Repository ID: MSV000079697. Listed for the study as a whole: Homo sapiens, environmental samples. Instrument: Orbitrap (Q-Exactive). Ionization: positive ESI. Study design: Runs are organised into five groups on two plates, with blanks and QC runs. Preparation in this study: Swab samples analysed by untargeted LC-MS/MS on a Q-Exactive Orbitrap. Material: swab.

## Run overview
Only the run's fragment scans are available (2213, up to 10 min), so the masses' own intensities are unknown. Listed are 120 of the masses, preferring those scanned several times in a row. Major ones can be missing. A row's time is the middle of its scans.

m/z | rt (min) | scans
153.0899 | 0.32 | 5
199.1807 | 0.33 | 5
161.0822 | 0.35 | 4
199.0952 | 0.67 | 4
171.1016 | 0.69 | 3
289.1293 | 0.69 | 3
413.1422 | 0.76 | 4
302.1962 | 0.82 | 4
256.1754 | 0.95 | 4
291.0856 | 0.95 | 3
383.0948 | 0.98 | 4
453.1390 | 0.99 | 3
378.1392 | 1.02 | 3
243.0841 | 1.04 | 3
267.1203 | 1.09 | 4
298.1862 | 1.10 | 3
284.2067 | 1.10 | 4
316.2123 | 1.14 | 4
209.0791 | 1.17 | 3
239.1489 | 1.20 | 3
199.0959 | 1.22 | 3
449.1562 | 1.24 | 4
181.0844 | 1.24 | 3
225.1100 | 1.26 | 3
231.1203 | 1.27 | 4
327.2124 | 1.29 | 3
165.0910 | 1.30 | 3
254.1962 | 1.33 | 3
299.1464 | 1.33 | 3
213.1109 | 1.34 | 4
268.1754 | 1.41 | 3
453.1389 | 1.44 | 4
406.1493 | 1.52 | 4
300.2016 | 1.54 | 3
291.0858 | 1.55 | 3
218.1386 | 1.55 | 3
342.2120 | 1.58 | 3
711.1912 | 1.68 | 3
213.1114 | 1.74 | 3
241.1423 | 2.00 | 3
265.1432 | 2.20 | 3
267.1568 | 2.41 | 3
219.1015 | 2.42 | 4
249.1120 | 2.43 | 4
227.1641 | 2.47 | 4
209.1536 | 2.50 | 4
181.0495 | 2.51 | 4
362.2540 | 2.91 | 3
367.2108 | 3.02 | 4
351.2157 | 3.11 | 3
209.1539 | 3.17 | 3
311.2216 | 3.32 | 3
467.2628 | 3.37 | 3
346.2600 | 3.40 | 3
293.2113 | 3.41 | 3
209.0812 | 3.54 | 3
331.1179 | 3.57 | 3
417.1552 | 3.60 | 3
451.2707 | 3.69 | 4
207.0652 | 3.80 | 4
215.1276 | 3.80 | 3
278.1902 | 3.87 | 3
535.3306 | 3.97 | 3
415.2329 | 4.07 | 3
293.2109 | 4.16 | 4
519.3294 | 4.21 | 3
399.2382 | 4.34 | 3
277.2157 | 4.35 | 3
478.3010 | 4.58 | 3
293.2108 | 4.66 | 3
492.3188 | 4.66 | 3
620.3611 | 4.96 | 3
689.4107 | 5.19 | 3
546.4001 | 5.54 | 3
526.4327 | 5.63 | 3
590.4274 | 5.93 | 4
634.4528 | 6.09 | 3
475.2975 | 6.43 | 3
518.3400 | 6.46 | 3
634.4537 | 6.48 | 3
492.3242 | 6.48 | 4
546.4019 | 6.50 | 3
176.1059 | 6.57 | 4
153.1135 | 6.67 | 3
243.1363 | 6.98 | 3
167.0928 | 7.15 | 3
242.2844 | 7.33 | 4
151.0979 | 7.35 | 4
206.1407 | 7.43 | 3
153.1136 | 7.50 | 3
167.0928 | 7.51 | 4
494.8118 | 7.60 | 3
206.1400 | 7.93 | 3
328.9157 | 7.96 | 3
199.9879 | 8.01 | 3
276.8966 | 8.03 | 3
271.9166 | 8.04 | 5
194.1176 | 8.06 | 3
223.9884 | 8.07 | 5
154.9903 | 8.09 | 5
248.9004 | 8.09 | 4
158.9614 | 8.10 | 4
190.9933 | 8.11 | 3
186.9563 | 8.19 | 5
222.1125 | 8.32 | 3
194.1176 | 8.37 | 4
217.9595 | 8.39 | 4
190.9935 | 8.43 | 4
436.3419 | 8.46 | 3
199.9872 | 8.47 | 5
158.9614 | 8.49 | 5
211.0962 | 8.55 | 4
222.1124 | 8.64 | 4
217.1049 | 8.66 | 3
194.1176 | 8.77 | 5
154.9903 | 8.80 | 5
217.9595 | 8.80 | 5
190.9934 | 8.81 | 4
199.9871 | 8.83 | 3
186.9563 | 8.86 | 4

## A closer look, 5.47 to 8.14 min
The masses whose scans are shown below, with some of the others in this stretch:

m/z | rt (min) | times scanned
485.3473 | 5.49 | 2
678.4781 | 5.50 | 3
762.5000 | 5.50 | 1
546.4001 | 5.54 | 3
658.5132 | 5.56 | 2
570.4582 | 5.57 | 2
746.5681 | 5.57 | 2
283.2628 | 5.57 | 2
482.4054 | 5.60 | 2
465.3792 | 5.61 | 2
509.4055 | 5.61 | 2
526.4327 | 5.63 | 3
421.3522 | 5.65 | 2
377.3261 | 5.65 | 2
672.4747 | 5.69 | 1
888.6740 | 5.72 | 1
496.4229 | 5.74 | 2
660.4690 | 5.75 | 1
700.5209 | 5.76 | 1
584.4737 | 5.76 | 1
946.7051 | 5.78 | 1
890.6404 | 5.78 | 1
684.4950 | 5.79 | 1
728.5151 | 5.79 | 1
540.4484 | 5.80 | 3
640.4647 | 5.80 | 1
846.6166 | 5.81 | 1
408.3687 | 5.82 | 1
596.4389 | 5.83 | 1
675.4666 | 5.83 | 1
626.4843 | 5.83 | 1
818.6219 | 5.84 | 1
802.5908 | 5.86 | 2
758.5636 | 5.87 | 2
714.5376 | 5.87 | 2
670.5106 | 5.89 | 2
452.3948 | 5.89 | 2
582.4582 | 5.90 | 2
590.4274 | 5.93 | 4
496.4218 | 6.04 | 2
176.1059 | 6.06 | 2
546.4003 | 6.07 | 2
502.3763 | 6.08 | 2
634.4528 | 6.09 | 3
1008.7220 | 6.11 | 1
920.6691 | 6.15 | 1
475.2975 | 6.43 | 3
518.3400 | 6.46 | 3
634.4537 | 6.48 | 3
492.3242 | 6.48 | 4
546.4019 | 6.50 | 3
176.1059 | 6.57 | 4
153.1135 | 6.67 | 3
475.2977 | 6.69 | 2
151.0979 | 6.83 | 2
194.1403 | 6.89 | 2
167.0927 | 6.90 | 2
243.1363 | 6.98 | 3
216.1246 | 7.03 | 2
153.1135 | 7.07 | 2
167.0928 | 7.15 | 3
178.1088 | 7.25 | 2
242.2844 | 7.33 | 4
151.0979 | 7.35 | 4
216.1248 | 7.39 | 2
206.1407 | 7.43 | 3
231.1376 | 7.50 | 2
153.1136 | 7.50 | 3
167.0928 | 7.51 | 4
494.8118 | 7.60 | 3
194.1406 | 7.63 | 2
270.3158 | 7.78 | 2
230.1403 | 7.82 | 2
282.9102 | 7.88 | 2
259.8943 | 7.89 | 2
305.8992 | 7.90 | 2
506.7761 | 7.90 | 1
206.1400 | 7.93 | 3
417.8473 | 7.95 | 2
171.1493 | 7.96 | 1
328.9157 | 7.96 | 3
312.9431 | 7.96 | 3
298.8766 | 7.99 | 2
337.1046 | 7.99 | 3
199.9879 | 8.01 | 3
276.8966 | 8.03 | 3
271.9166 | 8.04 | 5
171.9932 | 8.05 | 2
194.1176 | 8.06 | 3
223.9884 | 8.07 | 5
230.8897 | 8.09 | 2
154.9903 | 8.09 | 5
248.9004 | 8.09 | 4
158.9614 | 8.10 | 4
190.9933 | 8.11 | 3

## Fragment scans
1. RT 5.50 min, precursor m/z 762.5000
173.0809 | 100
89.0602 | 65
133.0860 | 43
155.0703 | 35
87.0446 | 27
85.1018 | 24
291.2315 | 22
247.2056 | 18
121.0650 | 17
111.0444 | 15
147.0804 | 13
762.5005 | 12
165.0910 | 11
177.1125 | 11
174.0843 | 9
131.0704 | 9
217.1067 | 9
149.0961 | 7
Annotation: Tentatively CCCCCCCCCc1ccc(OCCOCCOCCOCCOCCOCCOCCOCCOCCOC(=O)CCCCC(=O)O)cc1 (C39H68O13, [M+NH4]+). Estimated probability 0.53.
Ranked candidates for C39H68O13 [M+NH4]+: 53% CCCCCCCCCc1ccc(OCCOCCOCCOCCOCCOCCOCCOCCOCCOC(=O)CCCCC(=O)O)cc1 | 47% other
Peak assignments: 85.1018 = C6H13+ | 87.0446 = C4H7O2+ | 89.0602 = C4H9O2+ | 111.0444 = C6H7O2+ | 121.0650 = C8H9O+ | 131.0704 = C6H11O3+ | 147.0804 = C10H11O+ | 149.0961 = C10H13O+ | 155.0703 = C8H11O3+ | 165.0910 = C10H13O2+ | 173.0809 = C8H13O4+ | 177.1125 = C8H17O4+ | 217.1067 = C10H17O5+ | 247.2056 = C17H27O+ | 291.2315 = C19H31O2+ | 762.5005 = C39H72NO13+ (precursor)

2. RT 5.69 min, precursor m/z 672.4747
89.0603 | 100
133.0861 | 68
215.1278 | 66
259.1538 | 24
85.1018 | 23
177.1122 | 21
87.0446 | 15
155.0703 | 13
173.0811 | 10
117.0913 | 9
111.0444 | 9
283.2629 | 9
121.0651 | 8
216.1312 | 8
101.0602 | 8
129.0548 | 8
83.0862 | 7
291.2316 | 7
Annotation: Low-mass fragments fit 129.0548 C6H9O3+, 121.0651 C8H9O+, 117.0913 C6H13O2+, 111.0444 C6H7O2+, 101.0602 C5H9O2+, 89.0603 C4H9O2+, 87.0446 C4H7O2+, 85.1018 C6H13+, 83.0862 C6H11+.

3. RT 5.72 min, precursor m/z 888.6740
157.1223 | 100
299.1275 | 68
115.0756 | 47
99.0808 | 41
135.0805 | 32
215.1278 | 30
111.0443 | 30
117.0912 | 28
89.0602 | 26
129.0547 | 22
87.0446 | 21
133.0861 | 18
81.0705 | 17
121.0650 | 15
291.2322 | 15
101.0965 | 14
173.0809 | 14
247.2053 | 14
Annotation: Low-mass fragments fit 121.0650 C8H9O+, 117.0912 C6H13O2+, 115.0756 C6H11O2+, 111.0443 C6H7O2+, 101.0965 C6H13O+, 99.0808 C6H11O+, 89.0602 C4H9O2+, 87.0446 C4H7O2+, 81.0705 C6H9+.

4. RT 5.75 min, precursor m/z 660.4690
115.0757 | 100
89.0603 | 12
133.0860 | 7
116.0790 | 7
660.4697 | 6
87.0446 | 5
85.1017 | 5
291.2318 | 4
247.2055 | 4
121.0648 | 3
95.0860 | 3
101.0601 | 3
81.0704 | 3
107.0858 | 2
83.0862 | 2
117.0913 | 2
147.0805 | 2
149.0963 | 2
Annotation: Best ion formula, uncertain: C35H66NO10+.
Peak assignments: 85.1017 = C6H13+ | 87.0446 = C4H7O2+ | 115.0757 = C6H11O2+ | 291.2318 = C19H31O2+ | 660.4697 = C35H66NO10+ (precursor)

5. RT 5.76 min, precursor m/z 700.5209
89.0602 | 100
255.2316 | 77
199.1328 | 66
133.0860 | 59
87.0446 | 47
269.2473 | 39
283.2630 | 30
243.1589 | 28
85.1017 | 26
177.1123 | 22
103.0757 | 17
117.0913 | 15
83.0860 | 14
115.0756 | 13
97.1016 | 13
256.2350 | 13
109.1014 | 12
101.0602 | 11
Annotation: C35H74NO12+; most likely C35H70O12 as [M+NH4]+. No structure assigned. This scan alone may not settle the call. Estimated probability 0.85.
Ranked candidates for C35H70O12 [M+NH4]+: 13% CCCCCCCCCCCCCCC(=O)OCCOCCOCCOCCOCCOCCOCCOCCOCCOCCO (in silico) | 87% other
Peak assignments: 83.0860 = C6H11+ | 85.1017 = C6H13+ | 87.0446 = C4H7O2+ | 89.0602 = C4H9O2+ | 97.1016 = C7H13+ | 101.0602 = C5H9O2+ | 103.0757 = C5H11O2+ | 109.1014 = C8H13+ | 115.0756 = C6H11O2+ | 117.0913 = C6H13O2+ | 177.1123 = C8H17O4+ | 199.1328 = C11H19O3+ | 243.1589 = C13H23O4+ | 255.2316 = C16H31O2+ | 269.2473 = C17H33O2+ | 283.2630 = C18H35O2+

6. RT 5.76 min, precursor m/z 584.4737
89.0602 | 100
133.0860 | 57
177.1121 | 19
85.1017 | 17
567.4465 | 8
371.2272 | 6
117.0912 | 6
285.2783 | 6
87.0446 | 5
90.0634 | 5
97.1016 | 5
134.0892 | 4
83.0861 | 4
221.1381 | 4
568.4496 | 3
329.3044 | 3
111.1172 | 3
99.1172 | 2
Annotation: Tentatively CCCCCCCCCCCCCCOCCOCCOCCOCCOCCOCCOCCOCCO or a related isomer (C30H62O9, [M+NH4]+). Estimated probability 0.65. Class: Organooxygen compounds.
Peak assignments: 83.0861 = C6H11+ | 85.1017 = C6H13+ | 87.0446 = C4H7O2+ | 89.0602 = C4H9O2+ | 97.1016 = C7H13+ | 117.0912 = C6H13O2+ | 177.1121 = C8H17O4+ | 285.2783 = C18H37O2+ | 371.2272 = C16H35O9+ | 567.4465 = C30H63O9+ loss of NH3

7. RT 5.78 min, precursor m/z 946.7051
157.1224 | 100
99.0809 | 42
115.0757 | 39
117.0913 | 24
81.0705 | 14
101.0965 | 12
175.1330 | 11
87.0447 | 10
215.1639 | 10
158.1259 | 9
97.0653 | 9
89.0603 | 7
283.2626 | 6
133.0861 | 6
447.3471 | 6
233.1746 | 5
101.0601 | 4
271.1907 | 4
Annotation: Best ion formula, uncertain: C48H100NO16+. Estimated probability 0.57.
Ranked candidates for C48H96O16 [M+NH4]+: 10% C=CCOCC(C)OCC(C)OCC(C)OCC(C)OCC(C)OCC(C)OCC(C)OCC(C)OCC(C)OCC(C)OCC(C)OCC(C)OCC(C)OCC(C)OCC(C)O (in silico) | 4% C=CCOC(C)COC(C)COC(C)COC(C)COC(C)COC(C)COC(C)COC(C)COC(C)COC(C)COC(C)COC(C)COC(C)COC(C)COC(C)CO (in silico) | 86% other
Peak assignments: 81.0705 = C6H9+ | 87.0447 = C4H7O2+ | 89.0603 = C4H9O2+ | 97.0653 = C6H9O+ | 99.0809 = C6H11O+ | 101.0965 = C6H13O+ | 115.0757 = C6H11O2+ | 117.0913 = C6H13O2+ | 157.1224 = C9H17O2+ | 175.1330 = C9H19O3+ | 215.1639 = C12H23O3+ | 233.1746 = C12H25O4+ | 283.2626 = C18H35O2+ | 447.3471 = C28H47O4+

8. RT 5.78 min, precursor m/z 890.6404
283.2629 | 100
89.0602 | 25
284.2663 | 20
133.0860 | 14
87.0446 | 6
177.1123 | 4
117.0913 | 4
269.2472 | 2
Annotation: Likely CCCCCCCCCCCCCCCC(=O)OCCOCCOCCOCCOCCOCCOCCOCCOCCOCCOCCOCCOCCOCCO or a close isomer (C44H88O16, [M+NH4]+). Estimated probability 0.73.
Peak assignments: 87.0446 = C4H7O2+ | 89.0602 = C4H9O2+ | 177.1123 = C8H17O4+ | 283.2629 = C18H35O2+

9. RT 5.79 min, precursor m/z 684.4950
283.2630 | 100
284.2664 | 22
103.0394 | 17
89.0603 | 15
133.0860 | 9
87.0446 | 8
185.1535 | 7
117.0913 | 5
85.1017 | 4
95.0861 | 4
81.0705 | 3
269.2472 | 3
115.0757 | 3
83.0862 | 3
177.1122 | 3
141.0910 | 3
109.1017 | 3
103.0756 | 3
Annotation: Tentative formulas, best first: C38H71NO7P+ 0.64. The first would be C38H70NO7P as [M+H]+. Assuming C38H71NO7P+: assigned ions: 283.2630 C18H35O2+, 185.1535 C11H21O2+, 117.0913 C6H13O2+, 103.0394 C4H7O3+, 87.0446 C4H7O2+, 85.1017 C6H13+.

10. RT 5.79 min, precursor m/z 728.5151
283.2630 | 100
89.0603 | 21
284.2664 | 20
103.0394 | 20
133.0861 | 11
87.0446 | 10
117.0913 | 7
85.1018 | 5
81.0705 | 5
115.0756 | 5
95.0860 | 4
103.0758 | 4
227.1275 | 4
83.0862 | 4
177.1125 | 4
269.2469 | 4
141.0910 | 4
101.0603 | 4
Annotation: Tentatively CCCCCCCCCCCCCCCC(=O)OCCOCCOCCOCCOCCOCCOCCOCCOCCOCC(=O)O or a related isomer (C36H70O13, [M+NH4]+). Estimated probability 0.64. Class: Carboxylic acids and derivatives.
Peak assignments: 81.0705 = C6H9+ | 83.0862 = C6H11+ | 85.1018 = C6H13+ | 87.0446 = C4H7O2+ | 89.0603 = C4H9O2+ | 95.0860 = C7H11+ | 103.0394 = C4H7O3+ | 103.0758 = C5H11O2+ | 115.0756 = C6H11O2+ | 117.0913 = C6H13O2+ | 177.1125 = C8H17O4+ | 227.1275 = C12H19O4+ | 283.2630 = C18H35O2+

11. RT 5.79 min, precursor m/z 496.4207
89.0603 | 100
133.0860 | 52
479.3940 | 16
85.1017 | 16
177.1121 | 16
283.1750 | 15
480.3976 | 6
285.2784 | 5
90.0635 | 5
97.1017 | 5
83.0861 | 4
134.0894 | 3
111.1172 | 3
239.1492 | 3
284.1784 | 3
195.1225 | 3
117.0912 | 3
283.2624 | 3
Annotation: Tentatively 3,6,9,12,15,18-Hexaoxadotriacontan-1-ol, CCCCCCCCCCCCCCOCCOCCOCCOCCOCCOCCO or a related isomer (C26H54O7, [M+NH4]+). Estimated probability 0.59. Class: Organooxygen compounds.
Peak assignments: 85.1017 = C6H13+ | 97.1017 = C7H13+ | 283.1750 = C12H27O7+ | 479.3940 = C26H55O7+ loss of NH3

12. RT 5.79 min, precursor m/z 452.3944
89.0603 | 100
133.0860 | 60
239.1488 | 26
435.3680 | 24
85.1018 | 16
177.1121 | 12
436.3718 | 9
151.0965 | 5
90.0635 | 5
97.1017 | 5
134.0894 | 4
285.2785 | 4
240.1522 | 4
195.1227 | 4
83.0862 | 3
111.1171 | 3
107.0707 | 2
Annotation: Tentatively CCCCCCCCCCCCCCOCCOCCOCCOCCOCCO or a related isomer (C24H50O6, [M+NH4]+). Estimated probability 0.55. Class: Organooxygen compounds.
Peak assignments: 85.1018 = C6H13+ | 97.1017 = C7H13+ | 151.0965 = C6H15O4+ | 239.1488 = C10H23O6+ | 435.3680 = C24H51O6+ loss of NH3

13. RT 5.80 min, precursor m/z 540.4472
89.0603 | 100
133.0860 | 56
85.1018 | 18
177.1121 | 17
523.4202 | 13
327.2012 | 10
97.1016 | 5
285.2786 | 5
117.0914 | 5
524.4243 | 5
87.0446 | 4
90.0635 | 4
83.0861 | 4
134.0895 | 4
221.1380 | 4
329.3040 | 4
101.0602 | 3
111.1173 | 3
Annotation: Tentatively CCCCCCCCCCCCCCOCCOCCOCCOCCOCCOCCOCCO or a related isomer (C28H58O8, [M+NH4]+). Estimated probability 0.53. Class: Organooxygen compounds.
Peak assignments: 83.0861 = C6H11+ | 85.1018 = C6H13+ | 87.0446 = C4H7O2+ | 97.1016 = C7H13+ | 117.0914 = C6H13O2+ | 285.2786 = C18H37O2+ | 327.2012 = C14H31O8+ | 523.4202 = C28H59O8+ loss of NH3

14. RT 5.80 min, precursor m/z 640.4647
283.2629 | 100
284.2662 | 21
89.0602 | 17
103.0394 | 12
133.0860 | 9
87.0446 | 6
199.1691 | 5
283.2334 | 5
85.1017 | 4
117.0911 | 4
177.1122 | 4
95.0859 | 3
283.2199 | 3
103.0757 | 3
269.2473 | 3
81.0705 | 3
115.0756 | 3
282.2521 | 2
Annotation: Tentatively CCCCCCCCCCCCCCCC(=O)OCCOCCOCCOCCOCCOCCOCCOCC(=O)O or a related isomer (C32H62O11, [M+NH4]+). Estimated probability 0.65. Class: Carboxylic acids and derivatives.
Peak assignments: 85.1017 = C6H13+ | 87.0446 = C4H7O2+ | 89.0602 = C4H9O2+ | 103.0394 = C4H7O3+ | 199.1691 = C12H23O2+ | 283.2629 = C18H35O2+

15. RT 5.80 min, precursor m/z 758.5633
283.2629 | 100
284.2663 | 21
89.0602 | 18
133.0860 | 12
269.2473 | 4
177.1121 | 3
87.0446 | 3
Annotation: Tentatively CCCCCCCCCCCCCCCC(=O)OCCOCCOCCOCCOCCOCCOCCOCCOCCOCCOCCO or a related isomer (C38H76O13, [M+NH4]+). Estimated probability 0.67.
Peak assignments: 89.0602 = C4H9O2+ | 283.2629 = C18H35O2+

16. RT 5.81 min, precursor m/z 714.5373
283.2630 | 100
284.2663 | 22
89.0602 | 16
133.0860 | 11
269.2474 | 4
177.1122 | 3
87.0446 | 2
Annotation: Likely CCCCCCCCCCCCCCCC(=O)OCCOCCOCCOCCOCCOCCOCCOCCOCCOCCO or a close isomer (C36H72O12, [M+NH4]+). Estimated probability 0.74. Class: Fatty Acyls.
Peak assignments: 89.0602 = C4H9O2+ | 269.2474 = C17H33O2+ | 283.2630 = C18H35O2+

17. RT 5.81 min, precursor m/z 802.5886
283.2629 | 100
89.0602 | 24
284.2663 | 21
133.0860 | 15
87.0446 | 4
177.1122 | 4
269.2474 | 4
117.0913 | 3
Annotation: Likely CCCCCCCCCCCCCCCC(=O)OCCOCCOCCOCCOCCOCCOCCOCCOCCOCCOCCOCCO or a close isomer (C40H80O14, [M+NH4]+). Estimated probability 0.72. Class: Fatty Acyls.
Peak assignments: 87.0446 = C4H7O2+ | 89.0602 = C4H9O2+ | 177.1122 = C8H17O4+ | 283.2629 = C18H35O2+

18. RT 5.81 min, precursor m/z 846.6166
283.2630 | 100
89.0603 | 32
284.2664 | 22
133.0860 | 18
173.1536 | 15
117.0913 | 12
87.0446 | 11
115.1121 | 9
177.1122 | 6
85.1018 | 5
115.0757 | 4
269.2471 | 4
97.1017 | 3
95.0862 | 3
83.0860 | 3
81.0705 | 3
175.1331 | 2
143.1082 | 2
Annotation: Likely CCCCCCCCCCCCCCCC(=O)OCCOCCOCCOCCOCCOCCOCCOCCOCCOCCOCCOCCOCCO or a close isomer (C42H84O15, [M+NH4]+). Estimated probability 0.71.
Peak assignments: 85.1018 = C6H13+ | 87.0446 = C4H7O2+ | 89.0603 = C4H9O2+ | 115.1121 = C7H15O+ | 117.0913 = C6H13O2+ | 173.1536 = C10H21O2+ | 177.1122 = C8H17O4+ | 283.2630 = C18H35O2+

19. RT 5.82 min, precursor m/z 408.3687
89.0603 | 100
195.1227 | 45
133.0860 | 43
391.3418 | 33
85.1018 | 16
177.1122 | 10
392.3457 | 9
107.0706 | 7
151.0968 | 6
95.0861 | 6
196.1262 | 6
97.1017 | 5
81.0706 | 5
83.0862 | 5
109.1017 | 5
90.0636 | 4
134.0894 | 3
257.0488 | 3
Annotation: Tentatively 2-[2-[2-(2-tetradecoxyethoxy)ethoxy]ethoxy]ethanol, CCCCCCCCCCCCCCOCCOCCOCCOCCO or a related isomer (C22H46O5, [M+NH4]+). Estimated probability 0.69.
Peak assignments: 81.0706 = C6H9+ | 83.0862 = C6H11+ | 85.1018 = C6H13+ | 95.0861 = C7H11+ | 97.1017 = C7H13+ | 107.0706 = C4H11O3+ | 109.1017 = C8H13+ | 151.0968 = C6H15O4+ | 195.1227 = C8H19O5+ | 391.3418 = C22H47O5+ loss of NH3

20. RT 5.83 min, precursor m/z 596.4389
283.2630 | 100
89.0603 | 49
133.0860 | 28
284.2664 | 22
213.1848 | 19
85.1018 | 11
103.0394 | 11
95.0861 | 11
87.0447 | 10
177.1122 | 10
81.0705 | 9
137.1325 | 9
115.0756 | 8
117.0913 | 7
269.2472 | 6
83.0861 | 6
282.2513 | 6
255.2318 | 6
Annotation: Low-mass fragments fit 137.1325 C10H17+, 117.0913 C6H13O2+, 115.0756 C6H11O2+, 103.0394 C4H7O3+, 95.0861 C7H11+, 89.0603 C4H9O2+, 87.0447 C4H7O2+, 85.1018 C6H13+, 83.0861 C6H11+, 81.0705 C6H9+.

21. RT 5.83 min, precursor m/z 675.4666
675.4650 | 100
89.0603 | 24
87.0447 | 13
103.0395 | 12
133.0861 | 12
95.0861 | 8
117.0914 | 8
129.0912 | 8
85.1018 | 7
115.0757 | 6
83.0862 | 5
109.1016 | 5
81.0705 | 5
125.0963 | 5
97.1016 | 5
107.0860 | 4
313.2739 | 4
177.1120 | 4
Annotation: Elutes with scan 10, and together they fit one molecule, C36H70O13, as [M+NH4]+ there and [M+H-2H2O]+ here. Going by this scan only: C34H68NaO11+; most likely C34H68O11 as [M+Na]+. No structure assigned. Another ion of the same compound would help confirm this. Estimated probability 0.82.
Peak assignments: 81.0705 = C6H9+ | 83.0862 = C6H11+ | 85.1018 = C6H13+ | 87.0447 = C4H7O2+ | 89.0603 = C4H9O2+ | 95.0861 = C7H11+ | 97.1016 = C7H13+ | 103.0395 = C4H7O3+ | 107.0860 = C8H11+ | 109.1016 = C8H13+ | 115.0757 = C6H11O2+ | 117.0914 = C6H13O2+ | 129.0912 = C7H13O2+ | 177.1120 = C8H17O4+ | 313.2739 = C19H37O3+ | 675.4650 = C34H68NaO11+ (precursor)

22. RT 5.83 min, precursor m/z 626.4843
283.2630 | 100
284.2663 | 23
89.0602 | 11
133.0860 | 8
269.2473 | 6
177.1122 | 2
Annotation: Likely CCCCCCCCCCCCCCCC(=O)OCCOCCOCCOCCOCCOCCOCCOCCO or a close isomer (C32H64O10, [M+NH4]+). Estimated probability 0.79.
Peak assignments: 89.0602 = C4H9O2+ | 269.2473 = C17H33O2+ | 283.2630 = C18H35O2+

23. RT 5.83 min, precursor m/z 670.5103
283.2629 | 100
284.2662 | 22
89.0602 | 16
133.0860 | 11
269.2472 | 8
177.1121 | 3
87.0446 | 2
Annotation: Tentatively CCCCCCCCCCCCCCCC(=O)OCCOCCOCCOCCOCCOCCOCCOCCOCCO or a related isomer (C34H68O11, [M+NH4]+). Estimated probability 0.70. Class: Fatty Acyls.
Peak assignments: 89.0602 = C4H9O2+ | 269.2472 = C17H33O2+ | 283.2629 = C18H35O2+

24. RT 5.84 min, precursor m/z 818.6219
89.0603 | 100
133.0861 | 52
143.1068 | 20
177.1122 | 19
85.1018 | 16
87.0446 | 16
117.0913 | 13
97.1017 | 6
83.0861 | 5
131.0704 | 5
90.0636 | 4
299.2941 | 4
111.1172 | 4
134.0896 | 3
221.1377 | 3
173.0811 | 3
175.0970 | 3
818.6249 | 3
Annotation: C41H88NO14+; most likely C41H84O14 as [M+NH4]+. No structure assigned. Estimated probability 0.82.
Ranked candidates for C41H84O14 [M+NH4]+: 50% CCCCCCCCCCCCCCCOCCOCCOCCOCCOCCOCCOCCOCCOCCOCCOCCOCCOCCO | 50% other
Peak assignments: 83.0861 = C6H11+ | 85.1018 = C6H13+ | 87.0446 = C4H7O2+ | 89.0603 = C4H9O2+ | 97.1017 = C7H13+ | 117.0913 = C6H13O2+ | 131.0704 = C6H11O3+ | 143.1068 = C8H15O2+ | 177.1122 = C8H17O4+ | 818.6249 = C41H88NO14+ (precursor)

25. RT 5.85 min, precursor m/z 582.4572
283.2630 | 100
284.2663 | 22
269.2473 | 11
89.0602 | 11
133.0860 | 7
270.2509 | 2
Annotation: Likely CCCCCCCCCCCCCCCC(=O)OCCOCCOCCOCCOCCOCCOCCO or a close isomer (C30H60O9, [M+NH4]+). Estimated probability 0.74. Class: Fatty Acyls.
Peak assignments: 89.0602 = C4H9O2+ | 269.2473 = C17H33O2+ | 283.2630 = C18H35O2+

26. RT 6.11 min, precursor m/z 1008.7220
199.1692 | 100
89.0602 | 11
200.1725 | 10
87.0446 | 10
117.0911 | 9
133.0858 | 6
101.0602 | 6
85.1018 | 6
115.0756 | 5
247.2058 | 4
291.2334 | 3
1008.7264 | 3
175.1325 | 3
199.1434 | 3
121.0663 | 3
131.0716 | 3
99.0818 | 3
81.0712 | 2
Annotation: Low-mass fragments fit 117.0911 C6H13O2+, 101.0602 C5H9O2+, 89.0602 C4H9O2+, 87.0446 C4H7O2+, 85.1018 C6H13+.

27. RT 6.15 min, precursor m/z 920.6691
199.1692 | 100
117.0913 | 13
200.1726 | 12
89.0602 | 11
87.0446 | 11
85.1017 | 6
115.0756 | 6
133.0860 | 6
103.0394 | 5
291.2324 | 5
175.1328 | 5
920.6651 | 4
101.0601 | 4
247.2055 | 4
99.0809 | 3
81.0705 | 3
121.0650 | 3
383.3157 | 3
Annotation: Low-mass fragments fit 117.0913 C6H13O2+, 115.0756 C6H11O2+, 103.0394 C4H7O3+, 89.0602 C4H9O2+, 87.0446 C4H7O2+, 85.1017 C6H13+.

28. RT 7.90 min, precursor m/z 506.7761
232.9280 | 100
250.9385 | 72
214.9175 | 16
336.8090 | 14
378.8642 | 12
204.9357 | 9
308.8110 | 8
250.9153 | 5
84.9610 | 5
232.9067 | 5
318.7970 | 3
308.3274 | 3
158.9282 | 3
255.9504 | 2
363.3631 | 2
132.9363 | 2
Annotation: Likely inorganic or metal-containing ion. Estimated probability 0.80.

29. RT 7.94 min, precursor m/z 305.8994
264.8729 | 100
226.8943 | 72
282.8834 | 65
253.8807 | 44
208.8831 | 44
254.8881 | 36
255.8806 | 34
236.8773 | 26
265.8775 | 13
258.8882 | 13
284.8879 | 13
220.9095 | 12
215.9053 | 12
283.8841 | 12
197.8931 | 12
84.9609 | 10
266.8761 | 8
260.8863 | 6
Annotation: Likely inorganic or metal-containing ion. Estimated probability 0.80.

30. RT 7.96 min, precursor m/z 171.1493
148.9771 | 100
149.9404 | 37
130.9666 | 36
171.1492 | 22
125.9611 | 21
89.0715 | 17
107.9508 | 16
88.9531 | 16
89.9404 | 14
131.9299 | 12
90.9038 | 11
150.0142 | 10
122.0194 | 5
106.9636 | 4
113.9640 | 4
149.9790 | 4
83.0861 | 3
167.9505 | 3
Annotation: Best ion formula, uncertain: C9H19N2O+. This spectrum alone may not be enough to confirm it. Some main peaks are unassigned, so the spectrum may be mixed.

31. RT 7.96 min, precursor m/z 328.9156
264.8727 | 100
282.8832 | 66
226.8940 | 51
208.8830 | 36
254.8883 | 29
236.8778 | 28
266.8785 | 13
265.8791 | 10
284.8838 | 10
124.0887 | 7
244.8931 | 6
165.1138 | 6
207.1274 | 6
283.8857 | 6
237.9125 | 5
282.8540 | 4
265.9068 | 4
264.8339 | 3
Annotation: Likely inorganic or metal-containing ion. Estimated probability 0.80.

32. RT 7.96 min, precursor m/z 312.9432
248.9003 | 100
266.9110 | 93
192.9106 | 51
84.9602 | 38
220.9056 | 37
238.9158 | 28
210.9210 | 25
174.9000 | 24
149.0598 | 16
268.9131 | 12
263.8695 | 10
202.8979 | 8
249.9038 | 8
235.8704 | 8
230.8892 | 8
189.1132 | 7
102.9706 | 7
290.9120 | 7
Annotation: Likely inorganic or metal-containing ion. Estimated probability 0.80.

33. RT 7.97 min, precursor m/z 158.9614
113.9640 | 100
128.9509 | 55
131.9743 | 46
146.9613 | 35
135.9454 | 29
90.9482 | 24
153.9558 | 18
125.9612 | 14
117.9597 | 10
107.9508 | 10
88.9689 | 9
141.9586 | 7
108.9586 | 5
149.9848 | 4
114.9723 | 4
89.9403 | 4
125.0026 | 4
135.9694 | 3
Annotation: Likely salt cluster ion. Estimated probability 0.80.

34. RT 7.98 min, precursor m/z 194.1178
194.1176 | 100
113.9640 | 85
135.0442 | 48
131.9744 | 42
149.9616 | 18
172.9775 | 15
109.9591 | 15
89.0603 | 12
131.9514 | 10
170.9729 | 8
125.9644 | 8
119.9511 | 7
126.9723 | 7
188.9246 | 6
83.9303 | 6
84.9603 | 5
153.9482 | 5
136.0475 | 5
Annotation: Best ion formula, uncertain: C11H16NO2+. Some main peaks are unassigned, so the spectrum may be mixed.

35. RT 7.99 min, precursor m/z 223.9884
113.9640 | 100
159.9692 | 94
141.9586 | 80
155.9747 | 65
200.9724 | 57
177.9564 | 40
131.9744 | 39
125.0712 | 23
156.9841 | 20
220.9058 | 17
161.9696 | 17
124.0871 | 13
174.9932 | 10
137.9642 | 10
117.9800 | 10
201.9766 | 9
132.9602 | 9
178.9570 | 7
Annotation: Likely inorganic or metal-containing ion. Estimated probability 0.80.

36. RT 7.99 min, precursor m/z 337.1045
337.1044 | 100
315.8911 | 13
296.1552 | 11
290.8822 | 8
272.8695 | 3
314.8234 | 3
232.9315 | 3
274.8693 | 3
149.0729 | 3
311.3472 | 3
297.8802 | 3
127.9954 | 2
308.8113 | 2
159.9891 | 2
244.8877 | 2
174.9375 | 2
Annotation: Composition C18H18NaO5+; not identified further. Another ion of the same compound would help confirm this.

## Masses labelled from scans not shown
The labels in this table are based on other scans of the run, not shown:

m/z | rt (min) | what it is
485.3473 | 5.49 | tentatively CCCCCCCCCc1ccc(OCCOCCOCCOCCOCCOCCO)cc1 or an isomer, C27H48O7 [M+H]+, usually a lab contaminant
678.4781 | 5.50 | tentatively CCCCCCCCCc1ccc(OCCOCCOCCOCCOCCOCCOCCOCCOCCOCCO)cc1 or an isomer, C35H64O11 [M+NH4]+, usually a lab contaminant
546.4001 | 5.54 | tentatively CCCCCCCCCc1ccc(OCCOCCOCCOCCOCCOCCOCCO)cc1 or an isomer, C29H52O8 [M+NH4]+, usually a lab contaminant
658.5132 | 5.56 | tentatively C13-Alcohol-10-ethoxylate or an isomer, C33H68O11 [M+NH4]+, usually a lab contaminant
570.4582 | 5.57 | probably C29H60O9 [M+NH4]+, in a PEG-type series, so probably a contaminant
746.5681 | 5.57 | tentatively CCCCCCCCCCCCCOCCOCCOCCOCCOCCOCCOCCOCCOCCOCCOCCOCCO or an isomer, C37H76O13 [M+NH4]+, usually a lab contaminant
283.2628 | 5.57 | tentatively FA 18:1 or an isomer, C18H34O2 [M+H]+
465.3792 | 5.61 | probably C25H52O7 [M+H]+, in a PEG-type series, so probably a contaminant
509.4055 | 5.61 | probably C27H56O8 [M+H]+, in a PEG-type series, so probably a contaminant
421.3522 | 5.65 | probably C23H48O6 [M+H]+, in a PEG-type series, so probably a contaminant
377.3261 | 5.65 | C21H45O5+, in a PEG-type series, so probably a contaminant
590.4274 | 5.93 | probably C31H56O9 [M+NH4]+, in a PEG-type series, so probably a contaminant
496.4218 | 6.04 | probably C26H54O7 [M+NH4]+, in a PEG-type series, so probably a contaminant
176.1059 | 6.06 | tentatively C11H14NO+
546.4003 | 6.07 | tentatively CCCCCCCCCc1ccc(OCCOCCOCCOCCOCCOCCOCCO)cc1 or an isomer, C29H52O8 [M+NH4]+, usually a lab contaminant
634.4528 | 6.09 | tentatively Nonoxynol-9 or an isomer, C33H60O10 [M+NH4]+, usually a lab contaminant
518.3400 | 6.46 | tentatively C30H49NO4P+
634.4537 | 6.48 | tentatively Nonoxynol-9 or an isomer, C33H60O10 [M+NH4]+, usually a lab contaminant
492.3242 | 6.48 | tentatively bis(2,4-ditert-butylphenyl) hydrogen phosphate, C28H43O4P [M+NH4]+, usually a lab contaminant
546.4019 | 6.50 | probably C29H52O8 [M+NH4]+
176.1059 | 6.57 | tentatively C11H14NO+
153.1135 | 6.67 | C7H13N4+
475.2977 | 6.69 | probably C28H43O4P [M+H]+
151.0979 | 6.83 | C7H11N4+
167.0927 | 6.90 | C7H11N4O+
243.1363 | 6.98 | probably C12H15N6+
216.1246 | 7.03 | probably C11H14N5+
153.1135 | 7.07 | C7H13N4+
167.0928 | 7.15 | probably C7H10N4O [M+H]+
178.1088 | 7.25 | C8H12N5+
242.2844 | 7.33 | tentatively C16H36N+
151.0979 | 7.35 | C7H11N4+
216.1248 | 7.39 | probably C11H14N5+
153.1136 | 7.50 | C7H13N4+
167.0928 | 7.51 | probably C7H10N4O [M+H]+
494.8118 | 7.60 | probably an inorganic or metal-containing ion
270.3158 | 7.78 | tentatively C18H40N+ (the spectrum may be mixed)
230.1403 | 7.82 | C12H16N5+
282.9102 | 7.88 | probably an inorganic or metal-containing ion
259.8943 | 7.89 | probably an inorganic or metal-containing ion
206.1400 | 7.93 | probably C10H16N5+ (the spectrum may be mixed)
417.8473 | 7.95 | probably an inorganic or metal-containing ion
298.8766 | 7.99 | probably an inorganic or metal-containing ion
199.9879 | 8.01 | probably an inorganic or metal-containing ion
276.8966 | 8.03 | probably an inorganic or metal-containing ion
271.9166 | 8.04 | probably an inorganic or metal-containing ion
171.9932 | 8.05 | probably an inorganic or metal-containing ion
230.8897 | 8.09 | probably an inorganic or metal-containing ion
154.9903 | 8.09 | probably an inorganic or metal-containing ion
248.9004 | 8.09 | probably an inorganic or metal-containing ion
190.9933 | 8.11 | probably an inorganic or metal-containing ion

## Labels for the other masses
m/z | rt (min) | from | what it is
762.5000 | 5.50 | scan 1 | tentatively CCCCCCCCCc1ccc(OCCOCCOCCOCCOCCOCCOCCOCCOCCOC(=O)CCCCC(=O)O)cc1, C39H68O13 [M+NH4]+, usually a lab contaminant
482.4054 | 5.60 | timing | probably [M+NH4]+ of the molecule that gives 465.3792 (C25H52O7), in a PEG-type series, so probably a contaminant
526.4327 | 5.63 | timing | probably [M+NH4]+ of the molecule that gives 509.4055 (C27H56O8), in a PEG-type series, so probably a contaminant
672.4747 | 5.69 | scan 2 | unlabelled
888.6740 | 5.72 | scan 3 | unlabelled
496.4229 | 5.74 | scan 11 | tentatively 3,6,9,12,15,18-Hexaoxadotriacontan-1-ol or an isomer, C26H54O7 [M+NH4]+, usually a lab contaminant
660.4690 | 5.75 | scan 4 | tentatively C35H66NO10+
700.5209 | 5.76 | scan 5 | probably C35H70O12 [M+NH4]+
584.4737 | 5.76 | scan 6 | tentatively CCCCCCCCCCCCCCOCCOCCOCCOCCOCCOCCOCCOCCO or an isomer, C30H62O9 [M+NH4]+, usually a lab contaminant
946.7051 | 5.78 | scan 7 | tentatively C48H100NO16+
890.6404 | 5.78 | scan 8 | likely CCCCCCCCCCCCCCCC(=O)OCCOCCOCCOCCOCCOCCOCCOCCOCCOCCOCCOCCOCCOCCO or an isomer, C44H88O16 [M+NH4]+, usually a lab contaminant
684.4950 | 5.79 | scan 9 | unlabelled
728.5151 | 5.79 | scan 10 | tentatively CCCCCCCCCCCCCCCC(=O)OCCOCCOCCOCCOCCOCCOCCOCCOCCOCC(=O)O or an isomer, C36H70O13 [M+NH4]+, usually a lab contaminant
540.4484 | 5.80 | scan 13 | tentatively CCCCCCCCCCCCCCOCCOCCOCCOCCOCCOCCOCCO or an isomer, C28H58O8 [M+NH4]+, usually a lab contaminant
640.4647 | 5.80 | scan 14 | tentatively CCCCCCCCCCCCCCCC(=O)OCCOCCOCCOCCOCCOCCOCCOCC(=O)O or an isomer, C32H62O11 [M+NH4]+, usually a lab contaminant
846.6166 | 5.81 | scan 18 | likely CCCCCCCCCCCCCCCC(=O)OCCOCCOCCOCCOCCOCCOCCOCCOCCOCCOCCOCCOCCO or an isomer, C42H84O15 [M+NH4]+, usually a lab contaminant
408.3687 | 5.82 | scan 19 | tentatively 2-[2-[2-(2-tetradecoxyethoxy)ethoxy]ethoxy]ethanol or an isomer, C22H46O5 [M+NH4]+, usually a lab contaminant
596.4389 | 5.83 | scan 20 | unlabelled
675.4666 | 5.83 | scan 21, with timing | probably [M+Na]+ of the molecule that gives 670.5106 (C34H68O11), usually a lab contaminant
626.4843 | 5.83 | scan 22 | likely CCCCCCCCCCCCCCCC(=O)OCCOCCOCCOCCOCCOCCOCCOCCO or an isomer, C32H64O10 [M+NH4]+, usually a lab contaminant
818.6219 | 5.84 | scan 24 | probably C41H84O14 [M+NH4]+
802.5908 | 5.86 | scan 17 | likely CCCCCCCCCCCCCCCC(=O)OCCOCCOCCOCCOCCOCCOCCOCCOCCOCCOCCOCCO or an isomer, C40H80O14 [M+NH4]+, usually a lab contaminant
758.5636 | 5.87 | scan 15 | tentatively CCCCCCCCCCCCCCCC(=O)OCCOCCOCCOCCOCCOCCOCCOCCOCCOCCOCCO or an isomer, C38H76O13 [M+NH4]+, usually a lab contaminant
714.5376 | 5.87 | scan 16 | likely CCCCCCCCCCCCCCCC(=O)OCCOCCOCCOCCOCCOCCOCCOCCOCCOCCO or an isomer, C36H72O12 [M+NH4]+, usually a lab contaminant
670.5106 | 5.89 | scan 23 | tentatively CCCCCCCCCCCCCCCC(=O)OCCOCCOCCOCCOCCOCCOCCOCCOCCO or an isomer, C34H68O11 [M+NH4]+, usually a lab contaminant
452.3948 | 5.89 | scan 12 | tentatively CCCCCCCCCCCCCCOCCOCCOCCOCCOCCO or an isomer, C24H50O6 [M+NH4]+, usually a lab contaminant
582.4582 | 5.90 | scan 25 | likely CCCCCCCCCCCCCCCC(=O)OCCOCCOCCOCCOCCOCCOCCO or an isomer, C30H60O9 [M+NH4]+, usually a lab contaminant
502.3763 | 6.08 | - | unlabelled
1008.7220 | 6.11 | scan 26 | unlabelled
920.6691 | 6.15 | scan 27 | unlabelled
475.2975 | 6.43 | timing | probably [M+H]+ of the molecule that gives 492.3242 (C28H43O4P), usually a lab contaminant
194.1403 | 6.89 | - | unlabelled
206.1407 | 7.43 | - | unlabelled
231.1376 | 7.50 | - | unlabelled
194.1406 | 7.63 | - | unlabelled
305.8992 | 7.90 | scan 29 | probably an inorganic or metal-containing ion
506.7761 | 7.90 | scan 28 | probably an inorganic or metal-containing ion
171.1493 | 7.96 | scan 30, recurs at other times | tentatively C9H19N2O+ (the spectrum may be mixed) (perhaps background, or a peak's tail)
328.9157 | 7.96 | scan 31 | probably an inorganic or metal-containing ion
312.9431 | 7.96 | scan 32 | probably an inorganic or metal-containing ion
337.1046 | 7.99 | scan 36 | probably C18H18NaO5+
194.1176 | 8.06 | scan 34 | tentatively C11H16NO2+ (the spectrum may be mixed)
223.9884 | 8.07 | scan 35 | probably an inorganic or metal-containing ion
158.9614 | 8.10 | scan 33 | probably a salt cluster ion

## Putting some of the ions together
- At 5.61 min, 2 masses probably come from one molecule, C25H52O7, in a PEG-type series, so probably a contaminant: 465.3792 [M+H]+ and 482.4054 [M+NH4]+.
- At 5.61 min, 2 masses probably come from one molecule, C27H56O8, in a PEG-type series, so probably a contaminant: 509.4055 [M+H]+ and 526.4327 [M+NH4]+.
- At 5.89 min, 2 masses probably come from one molecule, tentatively CCCCCCCCCCCCCCCC(=O)OCCOCCOCCOCCOCCOCCOCCOCCOCCO or an isomer (C34H68O11), usually a lab contaminant: 670.5106 [M+NH4]+ and 675.4666 [M+Na]+.
- At 6.48 min, 2 masses probably come from one molecule, tentatively bis(2,4-ditert-butylphenyl) hydrogen phosphate (C28H43O4P), usually a lab contaminant: 492.3242 [M+NH4]+ and 475.2975 [M+H]+.